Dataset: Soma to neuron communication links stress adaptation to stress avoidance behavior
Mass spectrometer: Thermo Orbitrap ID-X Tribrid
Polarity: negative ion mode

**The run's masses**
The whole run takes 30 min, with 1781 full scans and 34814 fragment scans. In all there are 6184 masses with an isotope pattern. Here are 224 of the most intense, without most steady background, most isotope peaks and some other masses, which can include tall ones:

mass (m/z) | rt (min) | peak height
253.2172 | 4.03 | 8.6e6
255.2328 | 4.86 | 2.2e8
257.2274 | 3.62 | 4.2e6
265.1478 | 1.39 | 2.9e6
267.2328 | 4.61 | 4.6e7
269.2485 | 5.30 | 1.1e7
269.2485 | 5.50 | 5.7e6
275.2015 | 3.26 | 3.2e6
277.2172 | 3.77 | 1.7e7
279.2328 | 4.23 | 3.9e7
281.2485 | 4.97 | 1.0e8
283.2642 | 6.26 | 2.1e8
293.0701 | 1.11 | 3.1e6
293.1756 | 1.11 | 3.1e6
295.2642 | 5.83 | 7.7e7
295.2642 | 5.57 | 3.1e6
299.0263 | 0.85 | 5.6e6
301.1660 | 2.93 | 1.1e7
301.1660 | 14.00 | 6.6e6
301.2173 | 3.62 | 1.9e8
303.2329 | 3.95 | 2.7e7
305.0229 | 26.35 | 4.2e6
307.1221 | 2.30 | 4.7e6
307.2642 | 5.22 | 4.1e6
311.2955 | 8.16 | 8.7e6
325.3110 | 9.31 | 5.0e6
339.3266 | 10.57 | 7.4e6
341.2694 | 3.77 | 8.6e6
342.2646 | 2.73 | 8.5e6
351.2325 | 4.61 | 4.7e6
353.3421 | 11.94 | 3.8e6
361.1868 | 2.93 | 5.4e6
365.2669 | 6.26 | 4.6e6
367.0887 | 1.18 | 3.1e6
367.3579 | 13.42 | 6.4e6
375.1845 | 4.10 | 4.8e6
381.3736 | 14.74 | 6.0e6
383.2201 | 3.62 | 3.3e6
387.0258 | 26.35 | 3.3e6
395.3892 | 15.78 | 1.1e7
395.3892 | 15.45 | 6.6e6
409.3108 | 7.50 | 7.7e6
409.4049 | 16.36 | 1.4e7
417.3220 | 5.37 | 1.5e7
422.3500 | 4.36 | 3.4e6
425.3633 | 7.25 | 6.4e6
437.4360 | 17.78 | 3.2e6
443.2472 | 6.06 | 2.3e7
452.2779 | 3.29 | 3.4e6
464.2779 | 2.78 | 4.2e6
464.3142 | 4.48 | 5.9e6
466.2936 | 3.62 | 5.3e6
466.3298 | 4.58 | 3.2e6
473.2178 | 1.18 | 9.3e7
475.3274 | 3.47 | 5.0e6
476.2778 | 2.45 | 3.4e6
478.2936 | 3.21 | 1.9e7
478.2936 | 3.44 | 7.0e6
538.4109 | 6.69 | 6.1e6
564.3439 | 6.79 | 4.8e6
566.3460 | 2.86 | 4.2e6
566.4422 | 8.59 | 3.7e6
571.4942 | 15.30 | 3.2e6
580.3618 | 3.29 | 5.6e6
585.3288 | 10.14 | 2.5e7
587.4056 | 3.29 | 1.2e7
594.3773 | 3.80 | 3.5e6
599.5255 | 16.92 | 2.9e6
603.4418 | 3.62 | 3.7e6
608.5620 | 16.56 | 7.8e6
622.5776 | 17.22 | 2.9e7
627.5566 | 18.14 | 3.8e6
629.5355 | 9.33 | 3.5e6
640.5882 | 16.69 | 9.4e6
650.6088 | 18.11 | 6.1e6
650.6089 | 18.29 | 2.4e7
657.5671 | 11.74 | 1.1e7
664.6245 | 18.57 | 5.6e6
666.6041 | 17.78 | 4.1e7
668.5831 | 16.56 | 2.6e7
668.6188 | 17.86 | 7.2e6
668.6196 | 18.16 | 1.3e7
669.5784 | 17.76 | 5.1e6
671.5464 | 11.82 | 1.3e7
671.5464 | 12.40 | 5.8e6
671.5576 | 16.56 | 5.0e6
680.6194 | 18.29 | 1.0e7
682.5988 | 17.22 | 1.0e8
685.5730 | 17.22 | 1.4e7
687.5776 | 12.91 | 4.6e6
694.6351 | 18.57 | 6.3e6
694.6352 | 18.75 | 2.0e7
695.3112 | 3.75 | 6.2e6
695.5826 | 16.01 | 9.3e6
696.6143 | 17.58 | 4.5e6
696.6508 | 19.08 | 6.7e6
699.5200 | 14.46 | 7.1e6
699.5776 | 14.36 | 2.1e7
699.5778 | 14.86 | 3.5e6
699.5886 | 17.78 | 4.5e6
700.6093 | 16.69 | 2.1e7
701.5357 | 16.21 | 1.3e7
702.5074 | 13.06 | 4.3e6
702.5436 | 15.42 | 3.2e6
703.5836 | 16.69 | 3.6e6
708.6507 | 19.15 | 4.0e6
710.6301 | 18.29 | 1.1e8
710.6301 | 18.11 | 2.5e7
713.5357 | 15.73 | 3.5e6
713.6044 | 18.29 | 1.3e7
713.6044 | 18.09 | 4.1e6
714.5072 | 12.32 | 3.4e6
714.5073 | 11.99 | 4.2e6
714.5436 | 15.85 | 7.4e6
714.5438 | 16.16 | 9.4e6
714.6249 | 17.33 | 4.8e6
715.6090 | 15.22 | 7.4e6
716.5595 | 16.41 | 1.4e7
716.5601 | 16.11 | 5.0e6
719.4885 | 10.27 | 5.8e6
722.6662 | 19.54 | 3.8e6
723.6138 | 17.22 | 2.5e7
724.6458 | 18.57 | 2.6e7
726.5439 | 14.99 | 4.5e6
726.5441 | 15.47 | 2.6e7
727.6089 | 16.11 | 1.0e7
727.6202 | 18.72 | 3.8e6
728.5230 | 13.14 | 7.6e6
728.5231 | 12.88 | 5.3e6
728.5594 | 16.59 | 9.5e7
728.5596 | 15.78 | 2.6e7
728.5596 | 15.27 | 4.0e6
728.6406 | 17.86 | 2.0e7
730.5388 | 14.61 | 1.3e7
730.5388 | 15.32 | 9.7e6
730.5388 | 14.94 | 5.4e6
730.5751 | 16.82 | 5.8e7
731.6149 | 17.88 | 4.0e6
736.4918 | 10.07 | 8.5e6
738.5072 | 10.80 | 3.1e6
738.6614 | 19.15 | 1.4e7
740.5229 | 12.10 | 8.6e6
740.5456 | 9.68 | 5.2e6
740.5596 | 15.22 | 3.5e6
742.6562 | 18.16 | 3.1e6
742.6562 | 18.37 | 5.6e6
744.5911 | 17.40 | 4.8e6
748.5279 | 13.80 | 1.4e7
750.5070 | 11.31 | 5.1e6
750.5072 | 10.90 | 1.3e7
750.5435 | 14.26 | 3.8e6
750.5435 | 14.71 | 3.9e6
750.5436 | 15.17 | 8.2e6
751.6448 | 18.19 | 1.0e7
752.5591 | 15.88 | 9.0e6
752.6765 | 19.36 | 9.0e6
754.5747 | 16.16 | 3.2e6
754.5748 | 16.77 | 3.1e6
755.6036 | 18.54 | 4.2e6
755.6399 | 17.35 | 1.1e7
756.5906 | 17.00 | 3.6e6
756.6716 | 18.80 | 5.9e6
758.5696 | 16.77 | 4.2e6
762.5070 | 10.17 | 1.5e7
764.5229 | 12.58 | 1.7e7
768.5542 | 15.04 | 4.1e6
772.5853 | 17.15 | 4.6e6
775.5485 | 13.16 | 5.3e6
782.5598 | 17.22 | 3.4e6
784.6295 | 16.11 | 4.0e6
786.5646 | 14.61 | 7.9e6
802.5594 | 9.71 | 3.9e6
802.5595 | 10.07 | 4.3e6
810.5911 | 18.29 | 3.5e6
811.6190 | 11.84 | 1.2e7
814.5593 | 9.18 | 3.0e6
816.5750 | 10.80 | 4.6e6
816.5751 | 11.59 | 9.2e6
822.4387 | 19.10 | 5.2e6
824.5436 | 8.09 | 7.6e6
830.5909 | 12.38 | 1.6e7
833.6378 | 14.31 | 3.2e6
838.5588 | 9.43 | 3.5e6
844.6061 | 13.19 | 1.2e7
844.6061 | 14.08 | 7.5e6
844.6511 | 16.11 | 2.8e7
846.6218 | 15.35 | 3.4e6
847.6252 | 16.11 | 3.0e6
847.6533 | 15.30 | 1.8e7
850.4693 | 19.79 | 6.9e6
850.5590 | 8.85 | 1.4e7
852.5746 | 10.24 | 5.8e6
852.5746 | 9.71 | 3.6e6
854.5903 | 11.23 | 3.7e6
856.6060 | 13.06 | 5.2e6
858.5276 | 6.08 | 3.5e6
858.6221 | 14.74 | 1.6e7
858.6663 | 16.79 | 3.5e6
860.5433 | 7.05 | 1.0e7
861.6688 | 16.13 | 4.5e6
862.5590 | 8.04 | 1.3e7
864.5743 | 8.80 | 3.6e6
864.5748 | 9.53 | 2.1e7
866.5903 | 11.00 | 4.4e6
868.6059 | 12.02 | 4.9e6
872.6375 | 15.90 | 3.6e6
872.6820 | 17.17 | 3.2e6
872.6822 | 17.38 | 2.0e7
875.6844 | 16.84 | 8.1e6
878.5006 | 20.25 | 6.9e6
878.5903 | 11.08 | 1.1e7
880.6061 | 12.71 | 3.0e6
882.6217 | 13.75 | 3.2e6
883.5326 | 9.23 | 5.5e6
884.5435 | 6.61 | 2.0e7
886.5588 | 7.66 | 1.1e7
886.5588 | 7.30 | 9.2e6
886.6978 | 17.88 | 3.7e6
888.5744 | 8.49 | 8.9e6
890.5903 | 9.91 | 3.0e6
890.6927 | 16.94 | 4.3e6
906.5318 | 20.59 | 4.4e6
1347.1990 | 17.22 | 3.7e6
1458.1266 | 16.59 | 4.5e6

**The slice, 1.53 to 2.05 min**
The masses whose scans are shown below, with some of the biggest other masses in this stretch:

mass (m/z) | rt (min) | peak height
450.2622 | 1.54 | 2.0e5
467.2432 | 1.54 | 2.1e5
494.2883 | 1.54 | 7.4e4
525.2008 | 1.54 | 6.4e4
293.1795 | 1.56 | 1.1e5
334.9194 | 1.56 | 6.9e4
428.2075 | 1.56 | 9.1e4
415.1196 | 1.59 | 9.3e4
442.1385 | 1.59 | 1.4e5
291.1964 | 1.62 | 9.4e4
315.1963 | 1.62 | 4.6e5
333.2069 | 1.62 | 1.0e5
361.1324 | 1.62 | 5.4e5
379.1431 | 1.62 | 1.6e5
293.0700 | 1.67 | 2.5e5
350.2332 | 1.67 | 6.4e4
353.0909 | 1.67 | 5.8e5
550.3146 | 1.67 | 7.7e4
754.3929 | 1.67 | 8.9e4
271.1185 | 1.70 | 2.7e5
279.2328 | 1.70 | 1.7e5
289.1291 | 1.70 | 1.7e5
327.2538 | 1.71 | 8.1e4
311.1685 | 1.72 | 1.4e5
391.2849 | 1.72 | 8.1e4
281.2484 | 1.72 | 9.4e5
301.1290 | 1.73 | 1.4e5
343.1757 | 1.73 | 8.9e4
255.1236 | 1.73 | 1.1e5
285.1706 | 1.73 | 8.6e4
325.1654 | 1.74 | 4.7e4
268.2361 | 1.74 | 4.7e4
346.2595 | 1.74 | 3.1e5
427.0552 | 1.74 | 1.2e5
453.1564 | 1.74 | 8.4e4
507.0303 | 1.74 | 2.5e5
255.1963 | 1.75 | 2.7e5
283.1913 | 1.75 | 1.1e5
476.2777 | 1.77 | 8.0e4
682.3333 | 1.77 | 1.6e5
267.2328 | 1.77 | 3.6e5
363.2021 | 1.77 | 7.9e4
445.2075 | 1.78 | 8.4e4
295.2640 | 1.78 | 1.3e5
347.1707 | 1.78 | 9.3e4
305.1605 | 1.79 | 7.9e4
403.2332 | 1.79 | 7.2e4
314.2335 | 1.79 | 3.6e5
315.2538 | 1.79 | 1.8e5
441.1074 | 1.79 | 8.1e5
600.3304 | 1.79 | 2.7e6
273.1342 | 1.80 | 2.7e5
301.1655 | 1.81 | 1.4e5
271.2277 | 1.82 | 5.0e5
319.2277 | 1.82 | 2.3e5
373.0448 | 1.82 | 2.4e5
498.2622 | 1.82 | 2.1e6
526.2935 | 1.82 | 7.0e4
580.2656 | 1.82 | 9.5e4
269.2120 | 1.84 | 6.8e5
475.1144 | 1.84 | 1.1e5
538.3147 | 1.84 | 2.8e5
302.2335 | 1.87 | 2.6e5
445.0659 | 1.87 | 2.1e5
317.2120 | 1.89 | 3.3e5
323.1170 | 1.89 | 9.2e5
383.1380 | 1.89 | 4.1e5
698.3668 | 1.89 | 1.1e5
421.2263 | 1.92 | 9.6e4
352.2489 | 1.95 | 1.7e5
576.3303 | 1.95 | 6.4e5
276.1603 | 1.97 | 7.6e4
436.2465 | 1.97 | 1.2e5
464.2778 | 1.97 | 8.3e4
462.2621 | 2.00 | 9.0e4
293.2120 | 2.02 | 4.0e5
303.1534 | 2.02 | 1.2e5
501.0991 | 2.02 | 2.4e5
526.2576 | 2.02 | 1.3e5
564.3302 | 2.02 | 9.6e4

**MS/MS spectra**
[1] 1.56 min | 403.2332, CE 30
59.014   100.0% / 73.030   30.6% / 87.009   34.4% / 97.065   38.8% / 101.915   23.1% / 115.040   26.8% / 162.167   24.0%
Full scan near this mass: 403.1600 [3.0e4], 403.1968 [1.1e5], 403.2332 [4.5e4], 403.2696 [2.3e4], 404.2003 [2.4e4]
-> The ion is C20H35O8-. Confidence 0.97.
Peak formulas, by exact mass: 115.040 = C5H7O3-; 97.065 = C6H9O-; 87.009 = C3H3O3-; 73.030 = C3H5O2-; 59.014 = C2H3O2-

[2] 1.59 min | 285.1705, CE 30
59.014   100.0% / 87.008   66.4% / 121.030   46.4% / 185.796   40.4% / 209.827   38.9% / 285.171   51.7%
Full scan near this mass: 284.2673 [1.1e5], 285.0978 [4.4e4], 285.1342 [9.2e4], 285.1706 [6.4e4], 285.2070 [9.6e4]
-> The ion is C15H25O5-. Confidence 0.92.
Peak formulas, by exact mass: 285.171 = C15H25O5- precursor; 121.030 = C7H5O2-; 87.008 = C3H3O3- loss of C12H22O2; 59.014 = C2H3O2-

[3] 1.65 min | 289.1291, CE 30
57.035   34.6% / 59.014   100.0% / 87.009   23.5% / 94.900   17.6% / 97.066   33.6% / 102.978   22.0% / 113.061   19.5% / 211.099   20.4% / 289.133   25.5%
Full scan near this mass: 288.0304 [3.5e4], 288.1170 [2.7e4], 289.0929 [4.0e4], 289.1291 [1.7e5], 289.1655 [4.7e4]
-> Tentative composition C13H21O7-. Confidence 0.77.
Peak formulas, by exact mass: 211.099 = C11H15O4- loss of C2H6O3; 113.061 = C6H9O2- loss of C7H12O5; 97.066 = C6H9O- loss of C7H12O6; 87.009 = C3H3O3-; 59.014 = C2H3O2-; 57.035 = C3H5O-

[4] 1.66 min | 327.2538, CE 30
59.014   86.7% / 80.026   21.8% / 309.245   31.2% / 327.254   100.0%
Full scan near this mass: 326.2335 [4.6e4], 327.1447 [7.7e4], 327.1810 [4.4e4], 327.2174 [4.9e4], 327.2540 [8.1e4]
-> The ion is C19H35O4-. Confidence 0.99.
Peak formulas, by exact mass: 327.254 = C19H35O4- precursor; 80.026 = C5H4O-•; 59.014 = C2H3O2-

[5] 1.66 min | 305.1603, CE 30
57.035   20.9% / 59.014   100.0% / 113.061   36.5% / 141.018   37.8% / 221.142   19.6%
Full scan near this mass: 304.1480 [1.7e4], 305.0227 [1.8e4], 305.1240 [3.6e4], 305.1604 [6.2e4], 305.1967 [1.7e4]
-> Tentative composition C14H25O7-. A better scan would help confirm this. Confidence 0.83. The spectrum may be mixed.
Peak formulas, by exact mass: 113.061 = C6H9O2- loss of C8H16O5; 59.014 = C2H3O2-; 57.035 = C3H5O-

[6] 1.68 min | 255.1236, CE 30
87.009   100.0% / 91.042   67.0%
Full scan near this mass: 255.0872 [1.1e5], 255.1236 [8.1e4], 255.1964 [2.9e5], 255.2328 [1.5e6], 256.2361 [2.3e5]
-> The ion is C13H19O5-. A better scan would help confirm this. Confidence 0.94. The spectrum may be mixed.
Peak formulas, by exact mass: 87.009 = C3H3O3- loss of C10H16O2

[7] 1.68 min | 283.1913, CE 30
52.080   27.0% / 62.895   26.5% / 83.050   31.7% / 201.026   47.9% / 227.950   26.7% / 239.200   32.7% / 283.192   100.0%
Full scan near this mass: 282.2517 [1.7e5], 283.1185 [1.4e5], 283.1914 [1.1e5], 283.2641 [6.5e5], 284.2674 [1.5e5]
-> The ion is C16H27O4-. A better scan would help confirm this. The spectrum may be mixed.

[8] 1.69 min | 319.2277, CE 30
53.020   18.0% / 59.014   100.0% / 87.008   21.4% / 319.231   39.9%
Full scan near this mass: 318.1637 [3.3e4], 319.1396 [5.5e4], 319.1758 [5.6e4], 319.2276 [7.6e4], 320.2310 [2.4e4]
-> Ion C20H31O3-, likely [M-H]- of C20H32O3; structure open. Confidence 0.81. The spectrum may be mixed.
Peak formulas, by exact mass: 319.231 = C20H31O3- precursor; 87.008 = C3H3O3-; 59.014 = C2H3O2-

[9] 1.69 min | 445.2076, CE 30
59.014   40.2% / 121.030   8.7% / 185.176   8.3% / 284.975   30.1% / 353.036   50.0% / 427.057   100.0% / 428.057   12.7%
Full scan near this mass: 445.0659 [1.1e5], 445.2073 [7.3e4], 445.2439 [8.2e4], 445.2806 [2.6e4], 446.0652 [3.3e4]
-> Likely metal adduct ion. Confidence 0.51. The spectrum may be mixed.

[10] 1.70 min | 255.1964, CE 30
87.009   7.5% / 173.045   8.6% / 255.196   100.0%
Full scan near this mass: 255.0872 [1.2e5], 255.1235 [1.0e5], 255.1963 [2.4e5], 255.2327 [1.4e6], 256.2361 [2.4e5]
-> Tentative composition C15H27O3-. The spectrum may be mixed.

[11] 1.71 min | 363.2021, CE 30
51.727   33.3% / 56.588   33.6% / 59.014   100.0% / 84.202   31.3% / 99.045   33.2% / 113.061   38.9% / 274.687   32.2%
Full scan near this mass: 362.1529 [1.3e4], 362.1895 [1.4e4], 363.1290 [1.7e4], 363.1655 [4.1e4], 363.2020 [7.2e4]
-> Tentative composition C17H31O8-. Confidence 0.58. The spectrum may be mixed.
Peak formulas, by exact mass: 113.061 = C6H9O2-; 99.045 = C5H7O2-; 59.014 = C2H3O2-

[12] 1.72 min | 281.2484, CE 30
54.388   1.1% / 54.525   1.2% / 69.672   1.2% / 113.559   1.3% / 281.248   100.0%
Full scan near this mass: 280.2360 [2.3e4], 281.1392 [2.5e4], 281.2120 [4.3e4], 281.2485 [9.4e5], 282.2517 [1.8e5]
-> Tentative composition C18H33O2-. A better scan would help confirm this.

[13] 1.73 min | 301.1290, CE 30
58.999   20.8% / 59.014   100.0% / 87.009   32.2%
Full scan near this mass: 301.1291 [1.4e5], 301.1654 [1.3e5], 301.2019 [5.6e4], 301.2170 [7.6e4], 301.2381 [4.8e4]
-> Tentative composition C14H21O7-. A better scan would help confirm this. Confidence 0.87. The spectrum may be mixed.
Peak formulas, by exact mass: 87.009 = C3H3O3-; 59.014 = C2H3O2-

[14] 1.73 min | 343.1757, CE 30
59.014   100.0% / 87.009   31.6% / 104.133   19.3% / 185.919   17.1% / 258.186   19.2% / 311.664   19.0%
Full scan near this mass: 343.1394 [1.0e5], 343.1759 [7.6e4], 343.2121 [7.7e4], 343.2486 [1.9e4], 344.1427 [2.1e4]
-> Tentative composition C17H27O7-. Confidence 0.78. The spectrum may be mixed.
Peak formulas, by exact mass: 87.009 = C3H3O3-; 59.014 = C2H3O2-

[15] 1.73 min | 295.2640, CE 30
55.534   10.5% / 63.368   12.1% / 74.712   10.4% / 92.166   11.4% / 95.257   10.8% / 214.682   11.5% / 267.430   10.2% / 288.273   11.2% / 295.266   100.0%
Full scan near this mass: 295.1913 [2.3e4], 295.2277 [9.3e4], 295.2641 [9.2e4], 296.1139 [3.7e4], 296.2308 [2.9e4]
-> Tentative composition C19H35O2-. A better scan would help confirm this. The spectrum may be mixed.

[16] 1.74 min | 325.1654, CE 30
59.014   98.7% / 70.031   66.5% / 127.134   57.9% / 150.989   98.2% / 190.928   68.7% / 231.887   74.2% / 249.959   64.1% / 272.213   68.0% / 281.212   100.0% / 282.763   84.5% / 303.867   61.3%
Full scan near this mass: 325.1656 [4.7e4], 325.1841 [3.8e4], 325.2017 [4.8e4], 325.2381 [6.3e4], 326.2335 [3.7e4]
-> Tentative composition C17H25O6-. A better scan would help confirm this. The spectrum may be mixed.

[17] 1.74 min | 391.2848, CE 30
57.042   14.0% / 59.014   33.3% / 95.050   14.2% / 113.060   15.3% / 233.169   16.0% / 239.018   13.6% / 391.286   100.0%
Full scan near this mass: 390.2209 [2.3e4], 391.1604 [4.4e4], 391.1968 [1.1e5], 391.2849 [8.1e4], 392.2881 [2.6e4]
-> Tentative composition C24H39O4-. Confidence 0.59. The spectrum may be mixed.
Peak formulas, by exact mass: 391.286 = C24H39O4- precursor; 113.060 = C6H9O2-; 95.050 = C6H7O-; 59.014 = C2H3O2-

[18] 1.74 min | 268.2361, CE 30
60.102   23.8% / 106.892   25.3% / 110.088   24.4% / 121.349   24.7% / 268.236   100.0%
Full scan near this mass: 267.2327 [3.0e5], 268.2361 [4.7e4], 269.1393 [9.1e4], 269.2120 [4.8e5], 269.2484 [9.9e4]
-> Tentative composition C17H31O2-. What was isolated is the M+1 isotope of that ion.

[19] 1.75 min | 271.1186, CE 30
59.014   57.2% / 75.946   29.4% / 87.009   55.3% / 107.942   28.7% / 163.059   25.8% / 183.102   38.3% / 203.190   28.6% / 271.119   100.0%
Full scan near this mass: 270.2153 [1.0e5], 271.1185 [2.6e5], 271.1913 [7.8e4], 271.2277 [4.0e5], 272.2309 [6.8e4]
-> Tentative composition C13H19O6-. Confidence 0.60. The spectrum may be mixed.
Peak formulas, by exact mass: 271.119 = C13H19O6- precursor; 183.102 = C10H15O3- loss of C3H4O3; 87.009 = C3H3O3- loss of C10H16O3; 59.014 = C2H3O2-

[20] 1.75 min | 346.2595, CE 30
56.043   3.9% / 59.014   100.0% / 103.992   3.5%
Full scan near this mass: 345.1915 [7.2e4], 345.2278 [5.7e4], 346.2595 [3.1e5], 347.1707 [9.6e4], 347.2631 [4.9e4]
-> The ion is C18H36NO5-. Confidence 0.97.
Peak formulas, by exact mass: 59.014 = C2H3O2-

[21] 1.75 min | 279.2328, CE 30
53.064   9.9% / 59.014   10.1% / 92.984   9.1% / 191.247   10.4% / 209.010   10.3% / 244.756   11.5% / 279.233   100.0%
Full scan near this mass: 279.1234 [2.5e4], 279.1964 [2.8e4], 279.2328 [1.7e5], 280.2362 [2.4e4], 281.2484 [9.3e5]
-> The ion is C18H31O2-. Another ion of the same compound would help confirm this.

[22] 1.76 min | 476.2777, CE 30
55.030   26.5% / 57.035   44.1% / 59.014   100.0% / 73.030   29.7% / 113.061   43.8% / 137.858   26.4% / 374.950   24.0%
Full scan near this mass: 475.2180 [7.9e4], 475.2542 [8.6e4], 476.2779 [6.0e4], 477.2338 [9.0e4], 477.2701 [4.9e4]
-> Ion C23H43NO7P-, likely [M-H]- of C23H44NO7P; structure open. Confidence 0.70. Class: Glycerophospholipids. A better scan would help confirm this.
Peak formulas, by exact mass: 113.061 = C6H9O2-; 73.030 = C3H5O2-; 59.014 = C2H3O2-; 57.035 = C3H5O-
Possible structures for C23H44NO7P [M-H]- (probability): GP-NAE 18:2, CCCCCC=CCC=CCCCCCCCC(=O)NCCOP(=O)(O)OCC(O)CO (33%); CCCCCC=CCC=CCCCCCCCC(=O)C(CN)OP(=O)(O)OCC(O)CO (4%); other (63%)

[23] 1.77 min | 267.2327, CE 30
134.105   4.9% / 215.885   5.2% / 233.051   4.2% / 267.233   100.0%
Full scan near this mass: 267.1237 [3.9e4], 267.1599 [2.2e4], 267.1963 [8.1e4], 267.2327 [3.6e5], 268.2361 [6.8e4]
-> Tentative composition C17H31O2-. A better scan would help confirm this.

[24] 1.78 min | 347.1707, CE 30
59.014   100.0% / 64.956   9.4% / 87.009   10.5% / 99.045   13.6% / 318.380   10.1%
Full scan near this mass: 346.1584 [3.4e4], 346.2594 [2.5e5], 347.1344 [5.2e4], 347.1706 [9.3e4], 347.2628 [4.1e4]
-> The ion is C16H27O8-. Confidence 0.99.
Peak formulas, by exact mass: 99.045 = C5H7O2-; 87.009 = C3H3O3-; 59.014 = C2H3O2-

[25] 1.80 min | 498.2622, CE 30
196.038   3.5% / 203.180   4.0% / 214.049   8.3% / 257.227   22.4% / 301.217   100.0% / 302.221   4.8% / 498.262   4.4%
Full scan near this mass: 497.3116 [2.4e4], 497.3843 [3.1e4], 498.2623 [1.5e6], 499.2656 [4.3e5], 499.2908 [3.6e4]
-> Level 3: LPE 20:5 | C25H42NO7P | [M-H]-.
Peak formulas, by exact mass: 498.262 = C25H41NO7P- precursor; 301.217 = C20H29O2- loss of C5H12NO5P; 257.227 = C19H29-; 214.049 = C5H13NO6P-; 203.180 = C15H23-

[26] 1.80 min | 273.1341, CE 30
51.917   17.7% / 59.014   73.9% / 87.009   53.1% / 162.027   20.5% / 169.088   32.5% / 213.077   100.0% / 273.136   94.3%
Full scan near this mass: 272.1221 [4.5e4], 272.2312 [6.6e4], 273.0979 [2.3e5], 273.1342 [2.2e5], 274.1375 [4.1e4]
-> The ion is C13H21O6-. Confidence 1.00.
Peak formulas, by exact mass: 273.136 = C13H21O6- precursor; 213.077 = C10H13O5- loss of C3H8O; 87.009 = C3H3O3- loss of C10H18O3; 59.014 = C2H3O2-

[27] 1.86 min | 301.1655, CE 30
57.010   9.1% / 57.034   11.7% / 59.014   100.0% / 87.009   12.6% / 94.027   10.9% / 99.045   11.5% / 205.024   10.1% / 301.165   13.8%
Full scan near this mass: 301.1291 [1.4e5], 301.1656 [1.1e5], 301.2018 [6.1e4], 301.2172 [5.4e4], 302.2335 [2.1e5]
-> The ion is C15H25O6-. Confidence 0.99.
Peak formulas, by exact mass: 301.165 = C15H25O6- precursor; 99.045 = C5H7O2-; 87.009 = C3H3O3-; 59.014 = C2H3O2-; 57.034 = C3H5O-

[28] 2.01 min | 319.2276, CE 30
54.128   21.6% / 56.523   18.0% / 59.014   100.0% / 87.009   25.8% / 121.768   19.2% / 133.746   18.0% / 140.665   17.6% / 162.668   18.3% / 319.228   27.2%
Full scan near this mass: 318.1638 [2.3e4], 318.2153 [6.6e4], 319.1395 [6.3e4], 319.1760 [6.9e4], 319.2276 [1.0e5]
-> Ion C20H31O3-, likely [M-H]- of C20H32O3; structure open. Confidence 0.87. The spectrum may be mixed.
Peak formulas, by exact mass: 319.228 = C20H31O3- precursor; 87.009 = C3H3O3-; 59.014 = C2H3O2-

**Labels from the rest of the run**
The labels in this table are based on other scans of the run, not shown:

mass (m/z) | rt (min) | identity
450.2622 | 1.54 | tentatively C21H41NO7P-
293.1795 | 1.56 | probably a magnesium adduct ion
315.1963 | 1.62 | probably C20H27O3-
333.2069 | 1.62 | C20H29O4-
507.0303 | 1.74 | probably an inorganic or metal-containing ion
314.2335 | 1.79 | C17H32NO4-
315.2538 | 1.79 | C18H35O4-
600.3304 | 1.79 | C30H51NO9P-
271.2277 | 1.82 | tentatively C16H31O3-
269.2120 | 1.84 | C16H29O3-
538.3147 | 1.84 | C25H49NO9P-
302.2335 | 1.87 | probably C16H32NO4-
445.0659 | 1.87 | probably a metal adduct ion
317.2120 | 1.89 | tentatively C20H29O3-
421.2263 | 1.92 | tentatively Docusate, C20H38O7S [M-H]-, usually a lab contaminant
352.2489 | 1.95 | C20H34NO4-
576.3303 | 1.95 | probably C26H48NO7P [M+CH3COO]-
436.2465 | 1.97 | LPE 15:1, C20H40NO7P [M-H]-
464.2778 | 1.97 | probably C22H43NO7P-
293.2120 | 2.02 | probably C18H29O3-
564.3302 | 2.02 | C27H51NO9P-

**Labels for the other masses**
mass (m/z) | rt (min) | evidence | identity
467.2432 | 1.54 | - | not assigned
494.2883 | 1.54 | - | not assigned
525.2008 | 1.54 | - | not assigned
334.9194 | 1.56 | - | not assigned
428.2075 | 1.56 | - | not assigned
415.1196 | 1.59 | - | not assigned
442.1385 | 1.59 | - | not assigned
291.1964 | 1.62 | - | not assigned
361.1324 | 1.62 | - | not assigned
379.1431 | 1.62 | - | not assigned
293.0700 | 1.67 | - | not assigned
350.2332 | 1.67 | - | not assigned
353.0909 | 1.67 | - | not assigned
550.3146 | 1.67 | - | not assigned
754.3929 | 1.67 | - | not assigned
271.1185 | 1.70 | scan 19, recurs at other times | tentatively C13H19O6- (the spectrum may be mixed) (perhaps background, or a peak's tail)
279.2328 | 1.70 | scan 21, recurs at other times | probably C18H31O2- (perhaps background, or a peak's tail)
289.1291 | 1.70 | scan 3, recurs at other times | tentatively C13H21O7- (perhaps background, or a peak's tail)
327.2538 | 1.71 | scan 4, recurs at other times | C19H35O4- (perhaps background, or a peak's tail)
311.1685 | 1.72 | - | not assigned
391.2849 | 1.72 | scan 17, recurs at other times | tentatively C24H39O4- (the spectrum may be mixed) (perhaps background, or a peak's tail)
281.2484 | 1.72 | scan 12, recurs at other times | tentatively C18H33O2- (perhaps background, or a peak's tail)
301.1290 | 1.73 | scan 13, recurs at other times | tentatively C14H21O7- (the spectrum may be mixed) (perhaps background, or a peak's tail)
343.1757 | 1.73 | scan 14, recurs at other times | tentatively C17H27O7- (the spectrum may be mixed) (perhaps background, or a peak's tail)
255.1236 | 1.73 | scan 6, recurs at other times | probably C13H19O5- (the spectrum may be mixed) (perhaps background, or a peak's tail)
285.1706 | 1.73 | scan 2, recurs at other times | C15H25O5- (perhaps background, or a peak's tail)
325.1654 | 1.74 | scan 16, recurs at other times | tentatively C17H25O6- (the spectrum may be mixed) (perhaps background, or a peak's tail)
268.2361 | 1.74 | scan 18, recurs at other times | perhaps an isotope peak of C17H31O2- (perhaps background, or a peak's tail)
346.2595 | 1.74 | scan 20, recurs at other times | C18H36NO5- (perhaps background, or a peak's tail)
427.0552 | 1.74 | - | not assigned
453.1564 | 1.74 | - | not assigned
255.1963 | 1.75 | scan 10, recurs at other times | tentatively C15H27O3- (the spectrum may be mixed) (perhaps background, or a peak's tail)
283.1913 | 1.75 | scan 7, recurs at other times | probably C16H27O4- (the spectrum may be mixed) (perhaps background, or a peak's tail)
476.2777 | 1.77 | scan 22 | probably C23H44NO7P [M-H]-
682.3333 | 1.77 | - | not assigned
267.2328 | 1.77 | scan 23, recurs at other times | tentatively C17H31O2- (perhaps background, or a peak's tail)
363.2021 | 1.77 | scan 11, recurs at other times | tentatively C17H31O8- (the spectrum may be mixed) (perhaps background, or a peak's tail)
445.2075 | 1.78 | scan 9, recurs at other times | probably a metal adduct ion (perhaps background, or a peak's tail)
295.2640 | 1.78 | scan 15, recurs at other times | tentatively C19H35O2- (the spectrum may be mixed) (perhaps background, or a peak's tail)
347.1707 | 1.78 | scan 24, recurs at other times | C16H27O8- (perhaps background, or a peak's tail)
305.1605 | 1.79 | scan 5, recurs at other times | tentatively C14H25O7- (the spectrum may be mixed) (perhaps background, or a peak's tail)
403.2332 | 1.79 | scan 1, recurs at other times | C20H35O8- (perhaps background, or a peak's tail)
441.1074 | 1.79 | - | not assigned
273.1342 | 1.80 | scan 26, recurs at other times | C13H21O6- (perhaps background, or a peak's tail)
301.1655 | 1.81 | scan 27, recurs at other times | C15H25O6- (perhaps background, or a peak's tail)
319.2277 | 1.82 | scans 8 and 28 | probably C20H32O3 [M-H]- (the spectrum may be mixed)
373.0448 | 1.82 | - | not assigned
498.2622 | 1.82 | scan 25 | LPE 20:5, C25H42NO7P [M-H]-
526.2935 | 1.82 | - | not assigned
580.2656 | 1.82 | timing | probably [M-H+CH3COONa]- of the molecule that gives 498.2622 (LPE 20:5)
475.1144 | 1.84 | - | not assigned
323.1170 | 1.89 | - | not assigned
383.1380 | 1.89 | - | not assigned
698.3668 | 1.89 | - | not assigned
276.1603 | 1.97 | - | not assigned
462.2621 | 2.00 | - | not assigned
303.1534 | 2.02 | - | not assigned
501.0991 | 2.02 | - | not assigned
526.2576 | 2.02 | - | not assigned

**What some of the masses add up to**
- At 1.82 min, 2 masses probably come from one molecule, LPE 20:5 (C25H42NO7P): 498.2622 [M-H]- and 580.2656 [M-H+CH3COONa]-.